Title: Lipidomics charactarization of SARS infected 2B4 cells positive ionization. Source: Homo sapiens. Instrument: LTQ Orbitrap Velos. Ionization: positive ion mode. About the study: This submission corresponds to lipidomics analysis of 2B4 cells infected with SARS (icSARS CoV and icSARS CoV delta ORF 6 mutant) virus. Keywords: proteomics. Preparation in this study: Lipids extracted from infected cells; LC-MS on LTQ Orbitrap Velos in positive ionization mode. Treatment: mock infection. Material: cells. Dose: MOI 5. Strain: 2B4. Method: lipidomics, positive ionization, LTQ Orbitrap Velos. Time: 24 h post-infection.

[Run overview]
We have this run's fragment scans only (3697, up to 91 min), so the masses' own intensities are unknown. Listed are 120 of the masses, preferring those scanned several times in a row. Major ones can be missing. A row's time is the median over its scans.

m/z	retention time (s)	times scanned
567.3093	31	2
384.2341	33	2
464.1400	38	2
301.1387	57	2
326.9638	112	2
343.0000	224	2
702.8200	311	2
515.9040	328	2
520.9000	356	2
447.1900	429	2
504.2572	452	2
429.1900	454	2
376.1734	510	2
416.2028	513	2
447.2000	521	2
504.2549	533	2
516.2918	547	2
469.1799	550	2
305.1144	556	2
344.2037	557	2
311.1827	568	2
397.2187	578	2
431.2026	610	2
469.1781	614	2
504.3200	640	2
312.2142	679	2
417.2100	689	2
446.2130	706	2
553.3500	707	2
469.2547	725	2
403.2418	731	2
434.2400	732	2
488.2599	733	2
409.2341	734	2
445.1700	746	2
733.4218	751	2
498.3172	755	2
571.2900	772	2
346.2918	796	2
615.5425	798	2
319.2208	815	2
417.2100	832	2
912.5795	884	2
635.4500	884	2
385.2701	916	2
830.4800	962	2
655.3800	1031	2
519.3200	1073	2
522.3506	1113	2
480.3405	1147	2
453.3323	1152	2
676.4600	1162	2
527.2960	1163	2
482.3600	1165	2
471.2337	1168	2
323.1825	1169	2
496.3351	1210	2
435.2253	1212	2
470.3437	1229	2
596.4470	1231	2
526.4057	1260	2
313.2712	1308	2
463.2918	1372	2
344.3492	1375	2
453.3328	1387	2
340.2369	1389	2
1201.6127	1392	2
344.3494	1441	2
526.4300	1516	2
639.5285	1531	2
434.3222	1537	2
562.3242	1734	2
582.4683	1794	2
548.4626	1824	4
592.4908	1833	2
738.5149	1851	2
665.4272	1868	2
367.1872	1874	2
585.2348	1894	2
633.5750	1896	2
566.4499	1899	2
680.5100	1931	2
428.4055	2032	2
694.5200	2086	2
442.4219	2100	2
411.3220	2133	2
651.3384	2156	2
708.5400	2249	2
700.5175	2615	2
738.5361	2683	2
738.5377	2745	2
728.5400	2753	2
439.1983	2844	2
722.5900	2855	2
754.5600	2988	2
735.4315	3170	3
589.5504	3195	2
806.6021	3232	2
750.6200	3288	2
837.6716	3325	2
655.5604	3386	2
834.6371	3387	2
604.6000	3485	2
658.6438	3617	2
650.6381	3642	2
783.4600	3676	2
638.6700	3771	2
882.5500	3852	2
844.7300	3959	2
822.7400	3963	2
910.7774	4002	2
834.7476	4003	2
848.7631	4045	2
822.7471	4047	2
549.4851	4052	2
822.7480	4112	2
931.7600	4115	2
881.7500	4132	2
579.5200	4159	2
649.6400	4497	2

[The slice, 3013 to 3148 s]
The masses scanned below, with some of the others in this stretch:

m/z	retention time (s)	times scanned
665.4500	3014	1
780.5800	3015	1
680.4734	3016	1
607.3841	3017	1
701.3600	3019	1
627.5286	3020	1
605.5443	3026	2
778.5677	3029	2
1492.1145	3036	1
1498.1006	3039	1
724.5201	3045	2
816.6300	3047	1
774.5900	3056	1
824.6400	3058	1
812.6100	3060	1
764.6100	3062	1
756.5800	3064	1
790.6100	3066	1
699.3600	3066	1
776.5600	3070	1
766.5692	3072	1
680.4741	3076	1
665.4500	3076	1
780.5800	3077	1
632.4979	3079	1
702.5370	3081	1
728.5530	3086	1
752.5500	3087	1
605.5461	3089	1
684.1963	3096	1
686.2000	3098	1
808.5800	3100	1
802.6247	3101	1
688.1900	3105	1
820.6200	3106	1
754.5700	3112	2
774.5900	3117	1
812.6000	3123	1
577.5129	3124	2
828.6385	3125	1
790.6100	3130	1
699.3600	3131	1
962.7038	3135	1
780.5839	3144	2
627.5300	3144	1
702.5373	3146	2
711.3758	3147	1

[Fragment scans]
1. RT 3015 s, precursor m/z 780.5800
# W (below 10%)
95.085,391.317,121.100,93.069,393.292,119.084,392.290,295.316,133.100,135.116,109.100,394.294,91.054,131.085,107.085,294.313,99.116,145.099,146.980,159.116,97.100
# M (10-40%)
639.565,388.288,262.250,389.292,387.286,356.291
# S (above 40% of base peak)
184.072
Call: Best ion formula, uncertain: C45H83NO7P+. Estimated probability 0.86. Class: Glycerophospholipids.
Annotated peaks: 93.069 C7H9+ | 95.085 C7H11+ | 119.084 C9H11+ | 121.100 C9H13+ | 133.100 C10H13+ | 184.072 C5H15NO4P+ | 262.250 C18H32N+ | 356.291 C24H38NO+ | 387.286 C25H39O3+ | 391.317 C25H43O3+ | 392.290 C20H43NO4P+ | 639.565 C43H75O3+

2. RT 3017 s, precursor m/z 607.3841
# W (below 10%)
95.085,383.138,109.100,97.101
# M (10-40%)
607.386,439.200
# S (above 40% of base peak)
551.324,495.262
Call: Likely formula C38H55O4P ([M+H]+, ion C38H56O4P+). Estimated probability 0.84.
Chance of each structure for C38H55O4P [M+H]+: CC(C)(C)c1ccc(OP(=O)(Oc2ccc(C(C)(C)C)cc2C(C)(C)C)Oc2ccc(C(C)(C)C)cc2C(C)(C)C)cc1 (in silico) (0.16) | (2-tert-butylphenyl) bis(2,4-ditert-butylphenyl) phosphate, CC(C)(C)c1ccc(OP(=O)(Oc2ccccc2C(C)(C)C)Oc2ccc(C(C)(C)C)cc2C(C)(C)C)c(C(C)(C)C)c1 (0.04) | not listed (0.80)
Annotated peaks: 439.200 C26H32O4P+ | 495.262 C30H40O4P+ | 551.324 C34H48O4P+ (C4H8 lost) | 607.386 C38H56O4P+ precursor

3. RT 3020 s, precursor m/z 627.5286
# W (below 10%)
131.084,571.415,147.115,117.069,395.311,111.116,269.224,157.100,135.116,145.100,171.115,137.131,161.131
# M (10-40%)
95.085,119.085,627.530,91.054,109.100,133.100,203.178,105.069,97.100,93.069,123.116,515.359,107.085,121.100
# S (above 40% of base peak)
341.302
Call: Likely formula C41H72O5 ([M+H-H2O]+, ion C41H71O4+). Estimated probability 0.95. Class: Glycerolipids.
Annotated peaks: 91.054 C7H7+ | 93.069 C7H9+ | 95.085 C7H11+ | 97.100 C7H13+ | 105.069 C8H9+ | 107.085 C8H11+ | 109.100 C8H13+ | 111.116 C8H15+ | 117.069 C9H9+ | 119.085 C9H11+ | 121.100 C9H13+ | 123.116 C9H15+ | 131.084 C10H11+ | 133.100 C10H13+ | 135.116 C10H15+ | 137.131 C10H17+ | 145.100 C11H13+ | 147.115 C11H15+ | 157.100 C12H13+ | 161.131 C12H17+ | 171.115 C13H15+ | 203.178 C15H23+ | 269.224 C20H29+ | 341.302 C21H41O3+ | 395.311 C24H43O4+ | 627.530 C41H71O4+ precursor

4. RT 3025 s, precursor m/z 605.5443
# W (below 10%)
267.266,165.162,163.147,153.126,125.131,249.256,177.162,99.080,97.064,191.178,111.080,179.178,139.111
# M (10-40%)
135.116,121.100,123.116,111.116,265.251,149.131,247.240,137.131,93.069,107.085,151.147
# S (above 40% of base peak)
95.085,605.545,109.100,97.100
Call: Likely formula C39H74O5 ([M+H-H2O]+, ion C39H73O4+). Estimated probability 0.95. Class: Glycerolipids.
Annotated peaks: 93.069 C7H9+ | 95.085 C7H11+ | 97.100 C7H13+ | 107.085 C8H11+ | 109.100 C8H13+ | 111.116 C8H15+ | 121.100 C9H13+ | 123.116 C9H15+ | 125.131 C9H17+ | 135.116 C10H15+ | 137.131 C10H17+ | 149.131 C11H17+ | 151.147 C11H19+ | 153.126 C10H17O+ | 163.147 C12H19+ | 165.162 C12H21+ | 247.240 C18H31+ | 265.251 C18H33O+ | 267.266 C18H35O+ | 605.545 C39H73O4+ precursor

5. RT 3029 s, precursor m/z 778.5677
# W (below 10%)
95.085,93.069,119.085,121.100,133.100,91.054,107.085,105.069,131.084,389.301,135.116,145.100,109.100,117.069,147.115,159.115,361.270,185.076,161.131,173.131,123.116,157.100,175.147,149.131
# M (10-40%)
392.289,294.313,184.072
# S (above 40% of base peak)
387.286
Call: Composition C45H81NO7P+; not identified further. Estimated probability 1.00. Class: Glycerophospholipids.
Annotated peaks: 91.054 C7H7+ | 93.069 C7H9+ | 95.085 C7H11+ | 105.069 C8H9+ | 107.085 C8H11+ | 119.085 C9H11+ | 121.100 C9H13+ | 131.084 C10H11+ | 133.100 C10H13+ | 184.072 C5H15NO4P+ | 294.313 C20H40N+ | 387.286 C25H39O3+ | 389.301 C25H41O3+ | 392.289 C20H43NO4P+

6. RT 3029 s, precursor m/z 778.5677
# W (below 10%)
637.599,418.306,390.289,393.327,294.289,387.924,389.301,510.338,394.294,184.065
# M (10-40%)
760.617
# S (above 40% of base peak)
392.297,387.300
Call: Composition C45H81NO7P+; not identified further. This scan alone may not settle the call.

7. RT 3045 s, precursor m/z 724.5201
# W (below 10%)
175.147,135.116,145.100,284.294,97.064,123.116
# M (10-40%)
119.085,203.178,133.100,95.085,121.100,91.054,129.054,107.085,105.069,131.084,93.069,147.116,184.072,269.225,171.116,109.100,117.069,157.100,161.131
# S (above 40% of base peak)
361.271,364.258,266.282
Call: Composition C41H75NO7P+; not identified further. Estimated probability 1.00. Class: Glycerophospholipids.
Annotated peaks: 91.054 C7H7+ | 93.069 C7H9+ | 95.085 C7H11+ | 97.064 C6H9O+ | 105.069 C8H9+ | 107.085 C8H11+ | 109.100 C8H13+ | 117.069 C9H9+ | 119.085 C9H11+ | 121.100 C9H13+ | 123.116 C9H15+ | 129.054 C6H9O3+ | 131.084 C10H11+ | 133.100 C10H13+ | 135.116 C10H15+ | 145.100 C11H13+ | 147.116 C11H15+ | 157.100 C12H13+ | 161.131 C12H17+ | 171.116 C13H15+ | 175.147 C13H19+ | 184.072 C5H15NO4P+ | 203.178 C15H23+ | 266.282 C18H36N+ | 269.225 C20H29+ | 284.294 C18H38NO+ | 361.271 C23H37O3+ | 364.258 C18H39NO4P+

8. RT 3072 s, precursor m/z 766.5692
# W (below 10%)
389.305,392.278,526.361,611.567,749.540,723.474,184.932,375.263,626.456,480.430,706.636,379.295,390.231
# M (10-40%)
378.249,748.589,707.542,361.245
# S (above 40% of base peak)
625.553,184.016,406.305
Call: Best ion formula, uncertain: C44H81NO7P+. This ion alone may not settle the call. Estimated probability 0.70.
Annotated peaks: 392.278 C23H38NO4+ | 526.361 C29H53NO5P+ | 625.553 C42H73O3+

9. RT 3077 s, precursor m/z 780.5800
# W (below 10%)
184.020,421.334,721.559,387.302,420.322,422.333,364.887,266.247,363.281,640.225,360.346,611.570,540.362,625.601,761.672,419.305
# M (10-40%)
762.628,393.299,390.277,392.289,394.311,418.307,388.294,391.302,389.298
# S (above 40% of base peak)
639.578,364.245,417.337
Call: Best ion formula, uncertain: C45H83NO7P+. This scan alone may not settle the call. Estimated probability 0.71.
Annotated peaks: 364.245 C21H34NO4+ | 387.302 C29H39+ | 388.294 C21H43NO3P+ | 390.277 C27H36NO+ | 392.289 C20H43NO4P+ | 393.299 C24H41O4+ | 417.337 C30H43N+• | 418.307 C29H40NO+ | 639.578 C40H80O3P+

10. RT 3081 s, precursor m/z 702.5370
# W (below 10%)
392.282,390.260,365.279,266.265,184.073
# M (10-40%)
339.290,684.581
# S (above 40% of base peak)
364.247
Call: Composition C39H77NO7P+; not identified further. Estimated probability 0.97. Class: Glycerophospholipids. This scan alone may not settle the call.
Annotated peaks: 339.290 C24H37N+• | 364.247 C21H34NO4+

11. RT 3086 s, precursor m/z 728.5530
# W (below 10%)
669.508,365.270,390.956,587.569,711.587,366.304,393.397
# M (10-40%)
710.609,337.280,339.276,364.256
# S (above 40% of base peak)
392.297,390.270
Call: Best ion formula, uncertain: C41H79NO7P+. This scan alone may not settle the call.

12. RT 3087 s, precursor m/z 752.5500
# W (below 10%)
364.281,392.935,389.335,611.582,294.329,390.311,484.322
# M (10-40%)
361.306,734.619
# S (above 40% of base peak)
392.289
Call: Best ion formula, uncertain: C43H79NO7P+. This scan alone may not settle the call. Estimated probability 0.74.
Annotated peaks: 361.306 C24H41O2+ | 364.281 C22H38NO3+ | 392.289 C20H43NO4P+

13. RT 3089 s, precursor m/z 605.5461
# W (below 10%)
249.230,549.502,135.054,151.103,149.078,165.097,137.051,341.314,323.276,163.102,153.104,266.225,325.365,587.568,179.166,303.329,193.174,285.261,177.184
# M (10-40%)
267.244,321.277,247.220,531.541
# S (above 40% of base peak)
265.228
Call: Best ion formula, uncertain: C39H73O4+. This scan alone may not settle the call.

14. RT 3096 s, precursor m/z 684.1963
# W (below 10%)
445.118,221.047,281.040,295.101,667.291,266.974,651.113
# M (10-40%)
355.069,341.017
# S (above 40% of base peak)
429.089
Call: Likely siloxane background ion. This scan alone may not settle the call. Estimated probability 0.93.

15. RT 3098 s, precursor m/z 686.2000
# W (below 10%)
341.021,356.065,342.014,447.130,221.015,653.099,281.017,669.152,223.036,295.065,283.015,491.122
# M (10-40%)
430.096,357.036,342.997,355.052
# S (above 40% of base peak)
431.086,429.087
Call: Candidate ion formulas, none certain: C31H37NNaO15+ 0.61. If right, neutral C31H37NO15, [M+Na]+. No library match.

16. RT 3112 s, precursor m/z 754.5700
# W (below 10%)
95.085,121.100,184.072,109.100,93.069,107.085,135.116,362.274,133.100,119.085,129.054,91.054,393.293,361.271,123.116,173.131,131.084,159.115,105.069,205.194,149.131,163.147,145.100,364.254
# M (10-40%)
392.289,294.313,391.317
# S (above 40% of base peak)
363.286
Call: Composition C43H81NO7P+; not identified further. Estimated probability 1.00. Class: Glycerophospholipids.
Annotated peaks: 93.069 C7H9+ | 95.085 C7H11+ | 107.085 C8H11+ | 109.100 C8H13+ | 121.100 C9H13+ | 133.100 C10H13+ | 135.116 C10H15+ | 184.072 C5H15NO4P+ | 294.313 C20H40N+ | 363.286 C23H39O3+ | 391.317 C25H43O3+ | 392.289 C20H43NO4P+

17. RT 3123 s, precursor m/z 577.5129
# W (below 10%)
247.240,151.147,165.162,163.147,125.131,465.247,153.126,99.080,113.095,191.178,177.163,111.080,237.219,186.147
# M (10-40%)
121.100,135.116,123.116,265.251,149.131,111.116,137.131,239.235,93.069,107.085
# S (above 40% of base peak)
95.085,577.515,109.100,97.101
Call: Likely formula C37H70O5 ([M+H-H2O]+, ion C37H69O4+). Estimated probability 0.95. Class: Glycerolipids.
Annotated peaks: 93.069 C7H9+ | 95.085 C7H11+ | 97.101 C7H13+ | 107.085 C8H11+ | 109.100 C8H13+ | 111.116 C8H15+ | 121.100 C9H13+ | 123.116 C9H15+ | 125.131 C9H17+ | 135.116 C10H15+ | 137.131 C10H17+ | 149.131 C11H17+ | 151.147 C11H19+ | 163.147 C12H19+ | 165.162 C12H21+ | 239.235 C16H31O+ | 247.240 C18H31+ | 265.251 C18H33O+ | 577.515 C37H69O4+ precursor

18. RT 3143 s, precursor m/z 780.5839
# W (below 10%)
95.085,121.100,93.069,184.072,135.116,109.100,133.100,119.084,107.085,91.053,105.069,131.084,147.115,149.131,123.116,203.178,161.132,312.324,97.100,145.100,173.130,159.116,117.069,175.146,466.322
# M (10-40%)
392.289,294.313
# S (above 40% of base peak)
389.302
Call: Composition C45H83NO7P+; not identified further. Estimated probability 1.00. Class: Glycerophospholipids.
Annotated peaks: 93.069 C7H9+ | 95.085 C7H11+ | 121.100 C9H13+ | 184.072 C5H15NO4P+ | 294.313 C20H40N+ | 389.302 C25H41O3+ | 392.289 C20H43NO4P+

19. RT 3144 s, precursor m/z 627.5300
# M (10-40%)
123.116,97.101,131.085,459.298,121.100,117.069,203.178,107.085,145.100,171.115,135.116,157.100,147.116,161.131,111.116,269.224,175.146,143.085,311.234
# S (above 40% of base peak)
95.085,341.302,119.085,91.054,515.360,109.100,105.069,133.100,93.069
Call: Likely formula C41H72O5 ([M+H-H2O]+, ion C41H71O4+). Estimated probability 0.93.
Annotated peaks: 91.054 C7H7+ | 93.069 C7H9+ | 95.085 C7H11+ | 97.101 C7H13+ | 105.069 C8H9+ | 107.085 C8H11+ | 109.100 C8H13+ | 111.116 C8H15+ | 117.069 C9H9+ | 119.085 C9H11+ | 121.100 C9H13+ | 123.116 C9H15+ | 131.085 C10H11+ | 133.100 C10H13+ | 135.116 C10H15+ | 143.085 C11H11+ | 145.100 C11H13+ | 147.116 C11H15+ | 157.100 C12H13+ | 161.131 C12H17+ | 171.115 C13H15+ | 175.146 C13H19+ | 203.178 C15H23+ | 269.224 C20H29+ | 311.234 C22H31O+ | 341.302 C21H41O3+

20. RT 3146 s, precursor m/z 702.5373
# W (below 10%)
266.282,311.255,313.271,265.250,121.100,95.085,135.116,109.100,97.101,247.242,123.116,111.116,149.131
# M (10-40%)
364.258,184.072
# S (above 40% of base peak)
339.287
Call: Likely formula C39H76NO7P ([M+H]+, ion C39H77NO7P+). Estimated probability 0.99. Class: Glycerophospholipids.
Annotated peaks: 184.072 C5H15NO4P+ | 266.282 C18H36N+ | 311.255 C19H35O3+ | 339.287 C21H39O3+ | 364.258 C18H39NO4P+

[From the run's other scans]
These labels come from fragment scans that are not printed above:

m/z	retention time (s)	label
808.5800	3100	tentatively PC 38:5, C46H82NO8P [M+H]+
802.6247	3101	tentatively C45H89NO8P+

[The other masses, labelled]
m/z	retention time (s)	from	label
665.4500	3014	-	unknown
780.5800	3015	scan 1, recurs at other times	tentatively C45H83NO7P+ (perhaps background, or a peak's tail)
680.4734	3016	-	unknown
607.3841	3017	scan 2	probably C38H55O4P [M+H]+
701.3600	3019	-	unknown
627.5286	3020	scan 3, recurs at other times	probably C41H72O5 [M+H-H2O]+ (perhaps background, or a peak's tail)
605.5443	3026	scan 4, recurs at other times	probably C39H74O5 [M+H-H2O]+ (perhaps background, or a peak's tail)
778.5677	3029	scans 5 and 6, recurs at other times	C45H81NO7P+ (perhaps background, or a peak's tail)
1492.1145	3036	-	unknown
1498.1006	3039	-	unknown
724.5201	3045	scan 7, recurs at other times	C41H75NO7P+ (perhaps background, or a peak's tail)
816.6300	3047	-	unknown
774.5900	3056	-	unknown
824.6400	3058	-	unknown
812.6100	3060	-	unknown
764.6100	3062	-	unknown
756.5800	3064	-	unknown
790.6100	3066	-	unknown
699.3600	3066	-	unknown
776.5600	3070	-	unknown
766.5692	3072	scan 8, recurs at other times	tentatively C44H81NO7P+ (perhaps background, or a peak's tail)
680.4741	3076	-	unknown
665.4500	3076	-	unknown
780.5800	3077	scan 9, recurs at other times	tentatively C45H83NO7P+ (perhaps background, or a peak's tail)
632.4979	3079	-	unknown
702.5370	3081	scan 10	probably C39H77NO7P+
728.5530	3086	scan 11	tentatively C41H79NO7P+
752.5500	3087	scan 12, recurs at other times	tentatively C43H79NO7P+ (perhaps background, or a peak's tail)
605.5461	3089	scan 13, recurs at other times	tentatively C39H73O4+ (perhaps background, or a peak's tail)
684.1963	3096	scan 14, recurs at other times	probably a siloxane background ion (perhaps background, or a peak's tail)
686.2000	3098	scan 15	unknown
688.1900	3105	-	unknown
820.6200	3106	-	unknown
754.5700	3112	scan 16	C43H81NO7P+
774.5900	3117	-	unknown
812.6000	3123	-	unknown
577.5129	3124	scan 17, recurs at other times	probably C37H70O5 [M+H-H2O]+ (perhaps background, or a peak's tail)
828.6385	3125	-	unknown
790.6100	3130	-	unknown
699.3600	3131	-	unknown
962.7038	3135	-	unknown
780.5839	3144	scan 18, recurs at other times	C45H83NO7P+ (perhaps background, or a peak's tail)
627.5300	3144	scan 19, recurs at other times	probably C41H72O5 [M+H-H2O]+ (perhaps background, or a peak's tail)
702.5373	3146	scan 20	probably C39H76NO7P [M+H]+
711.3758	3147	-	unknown